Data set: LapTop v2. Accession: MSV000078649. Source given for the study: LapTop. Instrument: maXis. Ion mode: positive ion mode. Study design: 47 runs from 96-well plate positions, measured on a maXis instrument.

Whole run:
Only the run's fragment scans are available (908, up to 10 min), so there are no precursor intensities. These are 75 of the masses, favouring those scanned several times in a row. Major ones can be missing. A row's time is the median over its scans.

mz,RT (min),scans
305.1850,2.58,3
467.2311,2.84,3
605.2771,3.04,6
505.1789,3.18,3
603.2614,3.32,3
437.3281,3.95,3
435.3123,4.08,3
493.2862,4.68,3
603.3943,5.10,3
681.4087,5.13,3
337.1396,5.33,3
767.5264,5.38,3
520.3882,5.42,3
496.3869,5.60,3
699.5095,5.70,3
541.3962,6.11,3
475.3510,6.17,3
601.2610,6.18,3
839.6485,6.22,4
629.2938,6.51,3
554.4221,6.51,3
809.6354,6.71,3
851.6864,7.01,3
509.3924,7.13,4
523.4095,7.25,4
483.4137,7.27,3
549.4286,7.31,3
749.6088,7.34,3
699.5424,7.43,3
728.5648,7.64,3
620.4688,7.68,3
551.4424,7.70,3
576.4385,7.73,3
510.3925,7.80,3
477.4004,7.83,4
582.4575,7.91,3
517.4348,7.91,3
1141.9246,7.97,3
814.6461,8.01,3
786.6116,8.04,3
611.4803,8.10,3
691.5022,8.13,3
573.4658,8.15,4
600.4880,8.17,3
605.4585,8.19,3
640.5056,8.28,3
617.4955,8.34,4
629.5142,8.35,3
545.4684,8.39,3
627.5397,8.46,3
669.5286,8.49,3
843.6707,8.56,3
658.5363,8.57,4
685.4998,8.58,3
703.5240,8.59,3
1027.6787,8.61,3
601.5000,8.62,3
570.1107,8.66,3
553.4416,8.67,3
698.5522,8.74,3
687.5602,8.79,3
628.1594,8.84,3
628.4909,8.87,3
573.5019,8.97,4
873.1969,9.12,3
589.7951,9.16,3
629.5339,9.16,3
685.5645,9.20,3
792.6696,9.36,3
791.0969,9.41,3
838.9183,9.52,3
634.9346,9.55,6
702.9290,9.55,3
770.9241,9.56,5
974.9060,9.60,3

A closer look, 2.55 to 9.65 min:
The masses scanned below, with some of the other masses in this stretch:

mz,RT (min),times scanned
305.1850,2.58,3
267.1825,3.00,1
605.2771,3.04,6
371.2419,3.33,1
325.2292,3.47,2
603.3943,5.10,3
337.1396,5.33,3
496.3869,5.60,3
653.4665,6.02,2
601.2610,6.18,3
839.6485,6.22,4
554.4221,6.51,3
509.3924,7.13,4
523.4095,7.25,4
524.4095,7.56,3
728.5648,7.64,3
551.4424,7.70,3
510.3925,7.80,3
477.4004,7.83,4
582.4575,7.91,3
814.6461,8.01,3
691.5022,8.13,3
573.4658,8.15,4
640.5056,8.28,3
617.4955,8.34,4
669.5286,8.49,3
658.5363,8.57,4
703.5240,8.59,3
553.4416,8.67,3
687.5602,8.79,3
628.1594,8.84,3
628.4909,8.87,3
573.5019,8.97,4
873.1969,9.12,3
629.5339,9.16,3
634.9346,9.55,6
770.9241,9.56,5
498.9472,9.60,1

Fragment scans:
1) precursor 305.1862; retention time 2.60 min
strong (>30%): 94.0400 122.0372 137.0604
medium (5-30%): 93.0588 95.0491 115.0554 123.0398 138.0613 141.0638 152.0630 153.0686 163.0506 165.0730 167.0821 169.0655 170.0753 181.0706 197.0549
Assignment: Best ion formula, uncertain: C17H25N2O3+.
Assigned peaks:
167.0821: C8H11N2O2+ loss of C9H14O
163.0506: C8H7N2O2+ loss of C9H18O
152.0630: C12H8+•
137.0604: C8H9O2+ loss of C9H16N2O
122.0372: C7H6O2+•
95.0491: C6H7O+
Structure candidates for C17H24N2O3 [M+H]+, most likely first:
COc1cc(C2N3CC4(C)CN2CC(C)(C3)C4O)ccc1O 15%
COc1cccc(C2N3CC4(C)CN2CC(C)(C3)C4O)c1O 4%
not listed 81%

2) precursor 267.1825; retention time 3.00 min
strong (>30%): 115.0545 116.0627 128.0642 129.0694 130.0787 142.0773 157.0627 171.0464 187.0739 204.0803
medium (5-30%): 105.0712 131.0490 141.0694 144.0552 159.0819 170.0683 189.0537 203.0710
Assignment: Best ion formula, uncertain: C16H24N2Na+. Some main peaks are unassigned, so the spectrum may be mixed.

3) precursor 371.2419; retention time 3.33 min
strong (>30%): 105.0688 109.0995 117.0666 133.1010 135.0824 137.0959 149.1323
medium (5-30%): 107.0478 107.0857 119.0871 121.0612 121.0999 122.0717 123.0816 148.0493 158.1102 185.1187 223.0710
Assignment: Best ion formula, uncertain: C20H35O6+.

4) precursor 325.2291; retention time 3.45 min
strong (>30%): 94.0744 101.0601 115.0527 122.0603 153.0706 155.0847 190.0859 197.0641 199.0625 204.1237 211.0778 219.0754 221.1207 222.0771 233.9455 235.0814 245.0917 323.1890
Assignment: Best ion formula, uncertain: C21H29N2O+. A better scan would help confirm this. Some main peaks are unassigned, so the spectrum may be mixed.

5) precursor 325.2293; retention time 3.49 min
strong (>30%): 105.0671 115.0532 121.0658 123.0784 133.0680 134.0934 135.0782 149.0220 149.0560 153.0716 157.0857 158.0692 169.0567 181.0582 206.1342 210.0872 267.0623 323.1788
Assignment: Best ion formula, uncertain: C21H29N2O+.

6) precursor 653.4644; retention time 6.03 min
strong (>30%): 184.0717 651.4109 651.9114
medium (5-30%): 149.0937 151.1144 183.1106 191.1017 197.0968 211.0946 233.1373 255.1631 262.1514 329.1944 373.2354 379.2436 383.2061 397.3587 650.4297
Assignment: Best ion formula, uncertain: C36H66N2O6P+. A better scan would help confirm this.

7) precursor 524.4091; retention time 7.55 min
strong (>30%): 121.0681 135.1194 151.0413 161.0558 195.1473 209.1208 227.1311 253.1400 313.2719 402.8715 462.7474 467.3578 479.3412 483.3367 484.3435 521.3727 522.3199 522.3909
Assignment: Best ion formula, uncertain: C27H59NO6P+. A better scan would help confirm this.

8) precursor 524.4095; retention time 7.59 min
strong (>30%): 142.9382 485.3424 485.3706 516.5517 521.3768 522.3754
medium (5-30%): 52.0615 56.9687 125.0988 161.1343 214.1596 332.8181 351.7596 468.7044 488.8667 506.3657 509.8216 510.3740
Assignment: Best ion formula, uncertain: C27H59NO6P+. A better scan would help confirm this.

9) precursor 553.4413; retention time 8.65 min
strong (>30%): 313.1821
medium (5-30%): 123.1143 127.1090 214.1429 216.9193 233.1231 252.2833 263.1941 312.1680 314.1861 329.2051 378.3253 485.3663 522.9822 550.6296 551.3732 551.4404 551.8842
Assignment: Best ion formula, uncertain: C40H57O+. Some main peaks are unassigned, so the spectrum may be mixed.

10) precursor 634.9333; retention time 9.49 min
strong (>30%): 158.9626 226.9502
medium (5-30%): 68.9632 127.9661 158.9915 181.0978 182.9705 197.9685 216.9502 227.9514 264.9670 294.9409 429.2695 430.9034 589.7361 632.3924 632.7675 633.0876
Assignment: Reads as inorganic or metal-containing ion.

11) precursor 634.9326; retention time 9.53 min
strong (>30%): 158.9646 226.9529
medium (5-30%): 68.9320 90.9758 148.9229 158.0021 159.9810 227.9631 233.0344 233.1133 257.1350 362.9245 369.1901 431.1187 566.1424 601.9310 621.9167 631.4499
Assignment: Reads as inorganic or metal-containing ion. A better scan would help confirm this.

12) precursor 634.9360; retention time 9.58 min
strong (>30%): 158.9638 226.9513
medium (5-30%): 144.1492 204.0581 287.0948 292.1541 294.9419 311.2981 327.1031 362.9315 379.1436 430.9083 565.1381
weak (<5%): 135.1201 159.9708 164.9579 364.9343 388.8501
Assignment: Reads as inorganic or metal-containing ion.

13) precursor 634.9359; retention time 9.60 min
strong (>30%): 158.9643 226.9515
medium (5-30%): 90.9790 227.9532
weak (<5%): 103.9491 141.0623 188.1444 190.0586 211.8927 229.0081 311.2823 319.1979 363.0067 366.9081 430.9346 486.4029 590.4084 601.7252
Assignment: Reads as inorganic or metal-containing ion.

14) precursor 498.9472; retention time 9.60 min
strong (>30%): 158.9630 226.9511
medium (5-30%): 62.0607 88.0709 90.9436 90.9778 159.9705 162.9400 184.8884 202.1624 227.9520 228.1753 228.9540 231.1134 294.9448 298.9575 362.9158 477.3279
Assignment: Reads as inorganic or metal-containing ion.

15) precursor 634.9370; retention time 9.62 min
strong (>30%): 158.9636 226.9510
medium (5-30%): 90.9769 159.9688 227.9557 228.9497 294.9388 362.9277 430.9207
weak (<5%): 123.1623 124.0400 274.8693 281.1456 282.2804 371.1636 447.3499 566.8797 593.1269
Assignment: Reads as inorganic or metal-containing ion.

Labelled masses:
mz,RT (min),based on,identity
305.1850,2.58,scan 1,tentatively C17H25N2O3+
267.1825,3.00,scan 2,tentatively C16H24N2Na+ (the spectrum may be mixed)
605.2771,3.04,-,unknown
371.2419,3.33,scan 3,tentatively C20H35O6+
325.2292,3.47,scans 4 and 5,tentatively C21H29N2O+ (the spectrum may be mixed)
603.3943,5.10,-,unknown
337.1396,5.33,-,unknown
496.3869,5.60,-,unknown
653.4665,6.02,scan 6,tentatively C36H66N2O6P+
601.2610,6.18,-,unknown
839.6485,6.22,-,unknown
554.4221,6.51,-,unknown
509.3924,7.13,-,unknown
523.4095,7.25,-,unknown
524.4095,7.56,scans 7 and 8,tentatively C27H59NO6P+
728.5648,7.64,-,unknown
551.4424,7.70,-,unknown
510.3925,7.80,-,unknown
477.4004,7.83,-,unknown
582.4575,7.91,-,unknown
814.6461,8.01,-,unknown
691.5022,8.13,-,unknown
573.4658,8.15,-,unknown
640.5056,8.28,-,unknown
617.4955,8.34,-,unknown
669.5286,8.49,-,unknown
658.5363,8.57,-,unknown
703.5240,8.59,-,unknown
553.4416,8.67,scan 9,tentatively C40H57O+ (the spectrum may be mixed)
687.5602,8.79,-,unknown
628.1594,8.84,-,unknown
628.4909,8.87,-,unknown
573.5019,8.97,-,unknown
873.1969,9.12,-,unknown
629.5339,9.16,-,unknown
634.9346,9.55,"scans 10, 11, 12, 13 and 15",probably an inorganic or metal-containing ion
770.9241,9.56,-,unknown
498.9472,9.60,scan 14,probably an inorganic or metal-containing ion